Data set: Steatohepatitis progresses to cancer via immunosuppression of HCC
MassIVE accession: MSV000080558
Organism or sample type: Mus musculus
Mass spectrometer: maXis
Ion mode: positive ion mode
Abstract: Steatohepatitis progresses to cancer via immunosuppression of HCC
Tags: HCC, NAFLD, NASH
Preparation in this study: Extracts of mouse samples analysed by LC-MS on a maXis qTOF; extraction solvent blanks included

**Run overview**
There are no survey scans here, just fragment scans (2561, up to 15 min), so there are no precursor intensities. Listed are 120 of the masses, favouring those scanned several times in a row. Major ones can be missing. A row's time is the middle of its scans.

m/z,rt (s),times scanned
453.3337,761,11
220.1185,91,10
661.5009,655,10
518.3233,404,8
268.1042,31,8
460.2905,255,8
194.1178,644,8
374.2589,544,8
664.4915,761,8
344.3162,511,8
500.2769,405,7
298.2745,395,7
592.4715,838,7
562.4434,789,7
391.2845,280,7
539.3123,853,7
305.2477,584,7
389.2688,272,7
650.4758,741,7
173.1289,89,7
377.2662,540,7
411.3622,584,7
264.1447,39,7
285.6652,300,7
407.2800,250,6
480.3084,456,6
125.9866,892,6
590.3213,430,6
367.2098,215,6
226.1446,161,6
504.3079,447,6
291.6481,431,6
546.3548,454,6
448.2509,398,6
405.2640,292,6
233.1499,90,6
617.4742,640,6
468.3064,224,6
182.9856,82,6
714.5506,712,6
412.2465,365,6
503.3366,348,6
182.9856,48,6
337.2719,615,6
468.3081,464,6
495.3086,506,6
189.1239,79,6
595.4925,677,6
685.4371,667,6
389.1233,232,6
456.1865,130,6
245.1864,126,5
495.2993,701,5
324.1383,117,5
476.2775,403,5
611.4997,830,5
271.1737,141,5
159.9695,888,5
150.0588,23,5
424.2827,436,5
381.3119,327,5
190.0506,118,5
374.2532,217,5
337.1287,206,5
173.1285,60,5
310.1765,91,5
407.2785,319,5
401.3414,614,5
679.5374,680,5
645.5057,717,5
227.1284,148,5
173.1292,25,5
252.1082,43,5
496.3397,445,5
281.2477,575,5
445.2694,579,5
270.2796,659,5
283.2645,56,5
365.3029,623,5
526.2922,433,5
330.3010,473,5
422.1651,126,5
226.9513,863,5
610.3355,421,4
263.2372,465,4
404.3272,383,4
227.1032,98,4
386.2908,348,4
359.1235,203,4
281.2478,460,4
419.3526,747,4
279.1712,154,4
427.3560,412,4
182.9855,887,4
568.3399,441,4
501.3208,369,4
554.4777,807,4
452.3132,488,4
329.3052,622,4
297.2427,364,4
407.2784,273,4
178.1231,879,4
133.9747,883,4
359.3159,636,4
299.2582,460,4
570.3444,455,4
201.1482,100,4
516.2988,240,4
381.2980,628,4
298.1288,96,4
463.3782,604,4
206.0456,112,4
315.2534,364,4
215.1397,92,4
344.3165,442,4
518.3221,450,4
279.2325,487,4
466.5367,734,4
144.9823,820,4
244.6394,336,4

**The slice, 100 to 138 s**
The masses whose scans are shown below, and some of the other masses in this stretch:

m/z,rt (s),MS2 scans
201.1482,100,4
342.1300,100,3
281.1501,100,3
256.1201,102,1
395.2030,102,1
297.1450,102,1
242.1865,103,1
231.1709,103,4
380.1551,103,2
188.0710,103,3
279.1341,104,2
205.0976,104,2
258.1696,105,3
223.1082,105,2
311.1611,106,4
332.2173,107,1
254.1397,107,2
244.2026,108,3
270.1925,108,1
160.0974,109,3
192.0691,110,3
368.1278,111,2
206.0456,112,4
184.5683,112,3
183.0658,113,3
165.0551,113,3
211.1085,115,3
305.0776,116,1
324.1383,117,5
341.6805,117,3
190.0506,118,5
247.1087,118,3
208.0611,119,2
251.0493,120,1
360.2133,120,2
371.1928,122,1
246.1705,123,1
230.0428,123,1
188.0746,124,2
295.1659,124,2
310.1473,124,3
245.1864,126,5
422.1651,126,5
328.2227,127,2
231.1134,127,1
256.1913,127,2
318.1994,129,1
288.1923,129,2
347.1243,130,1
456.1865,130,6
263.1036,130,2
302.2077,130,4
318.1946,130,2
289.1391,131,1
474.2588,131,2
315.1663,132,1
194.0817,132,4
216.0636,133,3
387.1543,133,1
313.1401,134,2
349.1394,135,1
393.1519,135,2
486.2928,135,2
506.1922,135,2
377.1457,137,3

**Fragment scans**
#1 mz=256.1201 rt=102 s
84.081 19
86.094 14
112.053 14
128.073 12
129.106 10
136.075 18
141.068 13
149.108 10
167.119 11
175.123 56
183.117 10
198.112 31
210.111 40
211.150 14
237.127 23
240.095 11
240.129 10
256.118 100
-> By mass alone: 167.119 C9H15N2O+, 149.108 C9H13N2+, 84.081 C5H10N+. Commonly read as 84.081 (lysine or pipecolate immonium), though other structures fit. No formula scored well. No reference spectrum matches.

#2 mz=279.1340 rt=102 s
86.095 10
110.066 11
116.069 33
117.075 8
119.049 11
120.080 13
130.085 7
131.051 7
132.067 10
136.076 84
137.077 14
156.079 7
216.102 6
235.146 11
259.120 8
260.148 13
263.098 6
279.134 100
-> Ion C14H19N2O4+, likely [M+H]+ of C14H18N2O4; structure open. Class: Carboxylic acids and derivatives.
Annotated peaks:
279.134 = C14H19N2O4+ precursor
235.146 = C13H19N2O2+ loss of CO2
216.102 = C13H14NO2+ loss of CH5NO2
136.076 = C8H10NO+
132.067 = C5H10NO3+
119.049 = C8H7O+

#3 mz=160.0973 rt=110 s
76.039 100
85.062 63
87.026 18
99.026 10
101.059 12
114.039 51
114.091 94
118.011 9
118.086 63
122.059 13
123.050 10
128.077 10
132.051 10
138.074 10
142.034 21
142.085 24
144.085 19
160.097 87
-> The ion is C7H14NO3+. Class: Carboxylic acids and derivatives.
Annotated peaks:
160.097 = C7H14NO3+ precursor
118.086 = C5H12NO2+ loss of C2H2O
114.091 = C6H12NO+ loss of CH2O2
101.059 = C5H9O2+ loss of C2H5NO
76.039 = C2H6NO2+ loss of C5H8O

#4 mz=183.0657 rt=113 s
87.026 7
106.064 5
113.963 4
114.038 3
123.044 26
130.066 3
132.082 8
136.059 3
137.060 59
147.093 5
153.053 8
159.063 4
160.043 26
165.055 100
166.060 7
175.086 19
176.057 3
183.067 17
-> Likely 3,5-Dihydroxyphenylpropionoic acid, O=C(O)CCc1cc(O)cc(O)c1 (C9H10O4, [M+H]+).
Candidates for C9H10O4 [M+H]+, with the chance of each:
3,5-Dihydroxyphenylpropionoic acid, O=C(O)CCc1cc(O)cc(O)c1 71%
something else 29%
Annotated peaks:
183.067 = C9H11O4+ precursor
165.055 = C9H9O3+ loss of H2O
137.060 = C8H9O2+ loss of CH2O2
123.044 = C7H7O2+ loss of C2H4O2

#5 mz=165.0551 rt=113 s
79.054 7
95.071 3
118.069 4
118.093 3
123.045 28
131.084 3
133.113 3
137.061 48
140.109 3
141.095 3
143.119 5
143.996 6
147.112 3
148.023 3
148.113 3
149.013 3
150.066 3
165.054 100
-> Comes out with scan 4, and together they fit one molecule, C9H10O4, as [M+H]+ there and [M+H-H2O]+ here. The ion is then C9H9O3+.
Annotated peaks:
165.054 = C9H9O3+ precursor
137.061 = C8H9O2+ loss of CO
123.045 = C7H7O2+ loss of C2H2O
79.054 = C6H7+ loss of C3H2O3

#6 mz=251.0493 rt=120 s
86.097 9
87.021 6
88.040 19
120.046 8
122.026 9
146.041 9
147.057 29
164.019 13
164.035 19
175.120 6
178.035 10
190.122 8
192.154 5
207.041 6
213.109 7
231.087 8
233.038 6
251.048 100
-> No formula scored well. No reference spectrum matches.

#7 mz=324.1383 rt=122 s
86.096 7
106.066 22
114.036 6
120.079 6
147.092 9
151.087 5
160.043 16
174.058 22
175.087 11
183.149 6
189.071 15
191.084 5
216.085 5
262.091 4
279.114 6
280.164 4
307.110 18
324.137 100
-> Tentatively CC1(C)SC(CNC(=O)C(N)c2ccccc2)NC1C(=O)O (C15H21N3O3S, [M+H]+). Class: Carboxylic acids and derivatives.
Candidates for C15H21N3O3S [M+H]+, with the chance of each:
CC1(C)SC(CNC(=O)C(N)c2ccccc2)NC1C(=O)O 67%
something else 33%
Annotated peaks:
324.137 = C15H22N3O3S+ precursor
307.110 = C15H19N2O3S+ loss of NH3
262.091 = C14H16NO2S+ loss of CH6N2O
216.085 = C13H14NS+
183.149 = C10H19N2O+
175.087 = C10H11N2O+
174.058 = C7H12NO2S+
160.043 = C6H10NO2S+
151.087 = C8H11N2O+
147.092 = C9H11N2+
106.066 = C7H8N+
86.096 = C5H12N+

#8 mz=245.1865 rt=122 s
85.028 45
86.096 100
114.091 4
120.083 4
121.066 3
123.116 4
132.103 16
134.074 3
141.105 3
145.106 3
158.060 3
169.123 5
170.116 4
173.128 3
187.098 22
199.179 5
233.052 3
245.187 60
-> Ion C12H25N2O3+, likely [M+H]+ of C12H24N2O3; structure open. A better scan would help confirm this.
Candidates for C12H24N2O3 [M+H]+, with the chance of each:
Leucylleucine, CC(C)CC(N)C(=O)NC(CC(C)C)C(=O)O 10%
H-Leu-Ile-OH, CCC(C)C(NC(=O)C(N)CC(C)C)C(=O)O 7%
H-Ile-Leu-OH, CCC(C)C(N)C(=O)NC(CC(C)C)C(=O)O 4%
something else 79%
Annotated peaks:
245.187 = C12H25N2O3+ precursor
169.123 = C10H17O2+ loss of C2H8N2O
132.103 = C6H14NO2+
86.096 = C5H12N+
85.028 = C4H5O2+

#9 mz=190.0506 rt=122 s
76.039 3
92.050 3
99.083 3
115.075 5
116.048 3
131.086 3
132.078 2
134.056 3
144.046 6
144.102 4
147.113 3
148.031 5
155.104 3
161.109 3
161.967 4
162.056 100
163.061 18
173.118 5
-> Tentatively Kynurenic acid, O=C(O)c1cc(=O)c2ccccc2[nH]1 (C10H7NO3, [M+H]+). Class: Quinolines and derivatives. A better scan would help confirm this.
Candidates for C10H7NO3 [M+H]+, with the chance of each:
Kynurenic acid, O=C(O)c1cc(=O)c2ccccc2[nH]1 51%
8-hydroxy-2-quinolinecarboxylic acid, O=C(O)c1ccc2cccc(O)c2n1 5%
something else 44%
Annotated peaks:
162.056 = C9H8NO2+ loss of CO
144.046 = C9H6NO+ loss of CH2O2

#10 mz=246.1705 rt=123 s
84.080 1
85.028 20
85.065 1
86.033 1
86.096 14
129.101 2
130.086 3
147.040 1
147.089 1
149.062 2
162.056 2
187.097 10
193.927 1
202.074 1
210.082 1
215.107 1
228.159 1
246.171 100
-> The ion is C12H24NO4+.
Annotated peaks:
246.171 = C12H24NO4+ precursor
187.097 = C9H15O4+ loss of C3H9N
130.086 = C6H12NO2+
86.096 = C5H12N+
85.065 = C5H9O+
85.028 = C4H5O2+
84.080 = C5H10N+

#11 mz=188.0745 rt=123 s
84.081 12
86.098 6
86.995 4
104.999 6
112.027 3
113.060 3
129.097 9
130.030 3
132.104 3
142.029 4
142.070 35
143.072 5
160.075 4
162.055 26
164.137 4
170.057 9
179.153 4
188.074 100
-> Best ion formula, uncertain: C8H14NO2S+. A better scan would help confirm this.

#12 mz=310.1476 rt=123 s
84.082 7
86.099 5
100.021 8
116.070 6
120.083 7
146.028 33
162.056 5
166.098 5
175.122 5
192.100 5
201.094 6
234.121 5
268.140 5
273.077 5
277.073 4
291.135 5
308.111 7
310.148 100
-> Best ion formula, uncertain: C16H24NO3S+. A better scan would help confirm this.

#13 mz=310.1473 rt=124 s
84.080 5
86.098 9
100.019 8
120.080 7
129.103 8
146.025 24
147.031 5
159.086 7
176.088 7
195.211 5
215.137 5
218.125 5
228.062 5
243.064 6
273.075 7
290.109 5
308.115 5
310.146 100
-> Best ion formula, uncertain: C16H24NO3S+. A better scan would help confirm this.

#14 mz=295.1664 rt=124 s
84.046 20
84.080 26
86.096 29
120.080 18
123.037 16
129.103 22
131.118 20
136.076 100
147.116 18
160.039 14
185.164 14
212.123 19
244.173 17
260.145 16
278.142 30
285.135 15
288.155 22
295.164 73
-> By mass alone: 131.118 C6H15N2O+, 84.080 C5H10N+. Commonly read as 84.080 (lysine or pipecolate immonium), though other structures fit. No formula scored well. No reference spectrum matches.

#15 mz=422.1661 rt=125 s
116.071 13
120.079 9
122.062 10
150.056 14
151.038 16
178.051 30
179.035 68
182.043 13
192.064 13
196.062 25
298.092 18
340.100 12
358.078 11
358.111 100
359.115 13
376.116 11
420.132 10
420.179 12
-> By mass alone: 116.071 C5H10NO2+. No formula scored well. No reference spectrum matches.

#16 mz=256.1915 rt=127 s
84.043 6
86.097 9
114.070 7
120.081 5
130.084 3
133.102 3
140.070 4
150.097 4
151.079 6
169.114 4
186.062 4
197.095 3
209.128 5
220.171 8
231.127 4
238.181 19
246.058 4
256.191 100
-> Best ion formula, uncertain: C14H26NO3+.

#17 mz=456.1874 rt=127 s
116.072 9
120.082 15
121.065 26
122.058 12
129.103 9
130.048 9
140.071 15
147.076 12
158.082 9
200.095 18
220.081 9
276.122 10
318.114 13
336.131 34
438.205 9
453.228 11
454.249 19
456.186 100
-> By mass alone: 158.082 C7H12NO3+, 129.103 C6H13N2O+, 120.082 C8H10N+. Commonly read as 120.082 (phenylalanine immonium), though other structures fit. No formula scored well. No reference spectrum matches.

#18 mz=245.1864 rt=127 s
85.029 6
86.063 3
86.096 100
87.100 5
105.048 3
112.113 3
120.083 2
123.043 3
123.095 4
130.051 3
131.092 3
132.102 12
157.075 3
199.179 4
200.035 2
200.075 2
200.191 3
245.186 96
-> Ion C12H25N2O3+, likely [M+H]+ of C12H24N2O3; structure open. Class: Carboxylic acids and derivatives. A better scan would help confirm this.
Candidates for C12H24N2O3 [M+H]+, with the chance of each:
Leucylleucine, CC(C)CC(N)C(=O)NC(CC(C)C)C(=O)O 10%
H-Leu-Ile-OH, CCC(C)C(NC(=O)C(N)CC(C)C)C(=O)O 7%
H-Ile-Leu-OH, CCC(C)C(N)C(=O)NC(CC(C)C)C(=O)O 4%
something else 79%
Annotated peaks:
245.186 = C12H25N2O3+ precursor
132.102 = C6H14NO2+
86.096 = C5H12N+
85.029 = C4H5O2+

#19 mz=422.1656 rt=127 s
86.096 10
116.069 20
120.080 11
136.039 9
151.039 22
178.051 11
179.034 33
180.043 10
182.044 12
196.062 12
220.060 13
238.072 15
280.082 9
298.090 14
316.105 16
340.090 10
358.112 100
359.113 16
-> Best ion formula, uncertain: C17H28NO11+.

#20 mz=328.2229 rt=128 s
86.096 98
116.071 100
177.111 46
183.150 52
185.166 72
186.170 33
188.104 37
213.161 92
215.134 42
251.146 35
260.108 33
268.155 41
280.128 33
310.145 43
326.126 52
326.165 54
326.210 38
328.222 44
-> Ion C16H30N3O4+, likely [M+H]+ of C16H29N3O4; structure open.
Candidates for C16H29N3O4 [M+H]+, with the chance of each:
Leu-Val-Pro, CC(C)CC(N)C(=O)NC(C(=O)N1CCCC1C(=O)O)C(C)C 14%
Ile-Val-Pro, CCC(C)C(N)C(=O)NC(C(=O)N1CCCC1C(=O)O)C(C)C 14%
Val-Leu-Pro, CC(C)CC(NC(=O)C(N)C(C)C)C(=O)N1CCCC1C(=O)O 7%
Val-Ile-Pro, CCC(C)C(NC(=O)C(N)C(C)C)C(=O)N1CCCC1C(=O)O 6%
something else 59%
Annotated peaks:
328.222 = C16H30N3O4+ precursor
268.155 = C14H22NO4+ loss of C2H8N2
213.161 = C11H21N2O2+
188.104 = C7H14N3O3+
185.166 = C10H21N2O+
183.150 = C10H19N2O+
116.071 = C5H10NO2+
86.096 = C5H12N+

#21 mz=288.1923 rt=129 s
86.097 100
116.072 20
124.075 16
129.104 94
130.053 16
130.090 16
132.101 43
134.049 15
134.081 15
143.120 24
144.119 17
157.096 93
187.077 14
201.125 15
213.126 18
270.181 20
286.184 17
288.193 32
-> Best ion formula, uncertain: C13H26N3O4+.

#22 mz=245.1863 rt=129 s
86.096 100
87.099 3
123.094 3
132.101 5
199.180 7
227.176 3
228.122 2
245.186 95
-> Ion C12H25N2O3+, likely [M+H]+ of C12H24N2O3; structure open. A better scan would help confirm this.
Annotated peaks:
245.186 = C12H25N2O3+ precursor
199.180 = C11H23N2O+ loss of CH2O2
86.096 = C5H12N+

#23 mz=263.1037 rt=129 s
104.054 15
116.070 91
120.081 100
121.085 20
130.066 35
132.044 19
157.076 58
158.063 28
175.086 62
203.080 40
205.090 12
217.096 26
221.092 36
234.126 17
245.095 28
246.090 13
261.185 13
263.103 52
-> Mass differences fit H2O to 245.095. By mass alone: 157.076 C10H9N2+, 130.066 C9H8N+, 120.081 C8H10N+. Commonly read as 130.066 (indole methylene), 120.081 (phenylalanine immonium), though other structures fit. No formula scored well. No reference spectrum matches.

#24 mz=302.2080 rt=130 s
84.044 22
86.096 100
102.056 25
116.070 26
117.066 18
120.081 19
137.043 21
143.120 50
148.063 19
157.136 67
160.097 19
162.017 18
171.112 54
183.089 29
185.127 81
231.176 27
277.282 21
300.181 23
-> By mass alone: 120.081 C8H10N+, 117.066 C4H9N2O2+, 102.056 C4H8NO2+, 86.096 C5H12N+. Commonly read as 120.081 (phenylalanine immonium), 86.096 (leucine or isoleucine immonium), though other structures fit. No formula scored well. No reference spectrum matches.

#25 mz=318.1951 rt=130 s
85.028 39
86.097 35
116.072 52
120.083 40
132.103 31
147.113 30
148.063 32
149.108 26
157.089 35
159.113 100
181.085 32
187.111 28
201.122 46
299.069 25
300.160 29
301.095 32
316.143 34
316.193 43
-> By mass alone: 149.108 C9H13N2+, 147.113 C6H15N2O2+, 116.072 C5H10NO2+, 86.097 C5H12N+, 85.028 C4H5O2+. Commonly read as 86.097 (leucine or isoleucine immonium), though other structures fit. No formula scored well. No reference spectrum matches.

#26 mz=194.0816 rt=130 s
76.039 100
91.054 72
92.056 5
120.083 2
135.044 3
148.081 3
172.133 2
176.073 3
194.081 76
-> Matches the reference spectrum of Phenylacetylglycine. Formula C10H11NO3, ion [M+H]+, structure O=C(O)CNC(=O)Cc1ccccc1. Compound class: Organic acids and derivatives > Carboxylic acids and derivatives.
Annotated peaks:
194.081 = C10H12NO3+ precursor
91.054 = C7H7+ benzyl/tropylium
76.039 = C2H6NO2+

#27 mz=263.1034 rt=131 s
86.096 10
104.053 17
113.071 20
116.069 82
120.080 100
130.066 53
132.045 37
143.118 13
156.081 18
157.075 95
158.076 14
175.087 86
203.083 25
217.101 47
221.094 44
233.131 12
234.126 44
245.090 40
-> Best ion formula, uncertain: C13H15N2O4+. A better scan would help confirm this.

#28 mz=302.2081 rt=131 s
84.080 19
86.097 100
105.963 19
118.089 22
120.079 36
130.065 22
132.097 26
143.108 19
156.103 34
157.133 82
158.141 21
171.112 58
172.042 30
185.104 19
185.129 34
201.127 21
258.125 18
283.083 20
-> Ion C14H28N3O4+, likely [M+H]+ of C14H27N3O4; structure open. A better scan would help confirm this.
Candidates for C14H27N3O4 [M+H]+, with the chance of each:
Ala-Leu-Val, CC(C)CC(NC(=O)C(C)N)C(=O)NC(C(=O)O)C(C)C 16%
Ala-Ile-Val, CCC(C)C(NC(=O)C(C)N)C(=O)NC(C(=O)O)C(C)C 8%
Ala-Val-Leu, CC(C)CC(NC(=O)C(NC(=O)C(C)N)C(C)C)C(=O)O 3%
something else 73%
Annotated peaks:
201.127 = C12H15N3+•
185.129 = C9H17N2O2+
171.112 = C8H15N2O2+
157.133 = C8H17N2O+
156.103 = C8H14NO2+
130.065 = C9H8N+
86.097 = C5H12N+

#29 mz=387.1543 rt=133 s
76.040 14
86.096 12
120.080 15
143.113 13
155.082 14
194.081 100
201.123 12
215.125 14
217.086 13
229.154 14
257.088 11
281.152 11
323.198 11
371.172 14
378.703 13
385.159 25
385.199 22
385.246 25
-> The ion at 194.081 would be the monomer if this is a proton-bound dimer. By mass alone: 155.082 C7H11N2O2+, 76.040 C2H6NO2+. No formula scored well. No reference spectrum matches.

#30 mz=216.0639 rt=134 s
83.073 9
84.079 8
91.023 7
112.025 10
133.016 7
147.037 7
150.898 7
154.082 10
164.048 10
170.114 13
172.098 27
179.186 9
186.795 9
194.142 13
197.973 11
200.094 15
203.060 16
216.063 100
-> Comes out with scan 26, and together they fit one molecule, C10H11NO3, as [M+H]+ there and [M+Na]+ here. That would make the ion C10H11NNaO3+.

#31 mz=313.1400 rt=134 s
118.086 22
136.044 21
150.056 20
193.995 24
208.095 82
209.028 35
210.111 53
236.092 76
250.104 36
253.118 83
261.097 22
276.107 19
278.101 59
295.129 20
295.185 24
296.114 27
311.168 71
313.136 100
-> Mass differences fit NH3 to 296.114. Candidate ion formulas, none certain: C14H21N2O6+, score 0.86. If right, neutral C14H20N2O6, [M+H]+. Under C14H21N2O6+: peaks explained: 296.114 C14H18NO6+, 295.129 C14H19N2O5+, 253.118 C12H17N2O4+, 236.092 C12H14NO4+, 118.086 C5H12NO2+. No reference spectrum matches.

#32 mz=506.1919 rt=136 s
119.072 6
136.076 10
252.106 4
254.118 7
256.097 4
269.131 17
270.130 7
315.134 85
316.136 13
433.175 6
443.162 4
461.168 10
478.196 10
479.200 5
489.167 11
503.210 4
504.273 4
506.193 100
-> Ion C27H28N3O7+, likely [M+H]+ of C27H27N3O7; structure open. Class: Carboxylic acids and derivatives.
Candidates for C27H27N3O7 [M+H]+, with the chance of each:
NC1Cc2ccc(O)c(c2)Oc2ccc(cc2)CC(C(=O)O)NC(=O)C(Cc2ccc(O)cc2)NC1=O (in silico) 14%
NC1Cc2ccc(cc2)Oc2cc(ccc2O)CC(C(=O)O)N=C(O)C(Cc2ccc(O)cc2)N=C1O (in silico) 3%
something else 83%
Annotated peaks:
506.193 = C27H28N3O7+ precursor
489.167 = C27H25N2O7+ loss of NH3
443.162 = C26H23N2O5+ loss of CH5NO2
433.175 = C25H25N2O5+ loss of C2H3NO2
315.134 = C17H19N2O4+
256.097 = C15H14NO3+
254.118 = C16H16NO2+
136.076 = C8H10NO+

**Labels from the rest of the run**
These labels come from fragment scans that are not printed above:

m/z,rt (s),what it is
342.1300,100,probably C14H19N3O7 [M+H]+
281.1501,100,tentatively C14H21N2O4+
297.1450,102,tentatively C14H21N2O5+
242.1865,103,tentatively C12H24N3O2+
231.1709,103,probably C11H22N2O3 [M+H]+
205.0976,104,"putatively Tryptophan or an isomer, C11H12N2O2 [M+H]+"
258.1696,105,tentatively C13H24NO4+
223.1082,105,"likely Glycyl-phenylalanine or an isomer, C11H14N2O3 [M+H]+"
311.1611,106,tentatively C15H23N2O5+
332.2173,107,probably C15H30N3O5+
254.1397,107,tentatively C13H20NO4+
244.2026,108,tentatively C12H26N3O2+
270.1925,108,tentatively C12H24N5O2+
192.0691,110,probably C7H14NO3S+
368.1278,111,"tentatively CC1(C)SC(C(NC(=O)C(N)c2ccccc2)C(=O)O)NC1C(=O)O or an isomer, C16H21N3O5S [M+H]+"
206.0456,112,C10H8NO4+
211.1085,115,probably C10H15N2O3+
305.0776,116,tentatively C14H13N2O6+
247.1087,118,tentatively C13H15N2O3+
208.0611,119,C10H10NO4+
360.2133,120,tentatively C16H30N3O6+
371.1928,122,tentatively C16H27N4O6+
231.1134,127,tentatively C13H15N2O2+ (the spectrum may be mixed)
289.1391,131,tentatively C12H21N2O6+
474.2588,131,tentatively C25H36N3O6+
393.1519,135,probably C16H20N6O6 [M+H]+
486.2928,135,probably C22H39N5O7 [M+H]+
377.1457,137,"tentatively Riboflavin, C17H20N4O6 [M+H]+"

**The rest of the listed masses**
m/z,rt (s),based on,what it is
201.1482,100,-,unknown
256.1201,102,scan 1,unknown
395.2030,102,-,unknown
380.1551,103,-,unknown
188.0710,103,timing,probably [M+H-NH3]+ of the molecule that gives 205.0976 (putatively Tryptophan or an isomer)
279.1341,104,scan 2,probably C14H18N2O4 [M+H]+
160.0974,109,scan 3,C7H14NO3+
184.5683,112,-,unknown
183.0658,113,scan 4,"likely 3,5-Dihydroxyphenylpropionoic acid, C9H10O4 [M+H]+"
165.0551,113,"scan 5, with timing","probably [M+H-H2O]+ of the molecule that gives 183.0658 (likely 3,5-Dihydroxyphenylpropionoic acid)"
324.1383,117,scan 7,"tentatively CC1(C)SC(CNC(=O)C(N)c2ccccc2)NC1C(=O)O, C15H21N3O3S [M+H]+"
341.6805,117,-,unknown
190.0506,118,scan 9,"tentatively Kynurenic acid, C10H7NO3 [M+H]+"
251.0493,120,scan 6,unknown
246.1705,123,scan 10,C12H24NO4+
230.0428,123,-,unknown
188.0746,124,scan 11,tentatively C8H14NO2S+
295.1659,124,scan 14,unknown
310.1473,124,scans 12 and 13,tentatively C16H24NO3S+
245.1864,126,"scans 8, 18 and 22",probably C12H24N2O3 [M+H]+
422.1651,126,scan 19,tentatively C17H28NO11+
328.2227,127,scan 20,probably C16H29N3O4 [M+H]+
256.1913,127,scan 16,tentatively C14H26NO3+
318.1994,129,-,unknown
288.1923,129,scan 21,tentatively C13H26N3O4+
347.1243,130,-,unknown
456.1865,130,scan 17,unknown
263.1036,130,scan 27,tentatively C13H15N2O4+
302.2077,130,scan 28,probably C14H27N3O4 [M+H]+
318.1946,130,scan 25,unknown
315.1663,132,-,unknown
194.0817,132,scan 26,"putatively Phenylacetylglycine, C10H11NO3 [M+H]+"
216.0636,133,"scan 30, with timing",probably [M+Na]+ of the molecule that gives 194.0817 (putatively Phenylacetylglycine)
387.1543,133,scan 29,unknown
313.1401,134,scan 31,unknown
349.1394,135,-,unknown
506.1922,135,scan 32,probably C27H27N3O7 [M+H]+

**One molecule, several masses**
- At 104 s, 2 masses probably come from one molecule, putatively Tryptophan or an isomer (C11H12N2O2): 205.0976 [M+H]+ and 188.0710 [M+H-NH3]+.
- At 113 s, 2 masses probably come from one molecule, likely 3,5-Dihydroxyphenylpropionoic acid (C9H10O4): 183.0658 [M+H]+ and 165.0551 [M+H-H2O]+.
- At 132 s, 2 masses probably come from one molecule, putatively Phenylacetylglycine (C10H11NO3): 194.0817 [M+H]+ and 216.0636 [M+Na]+.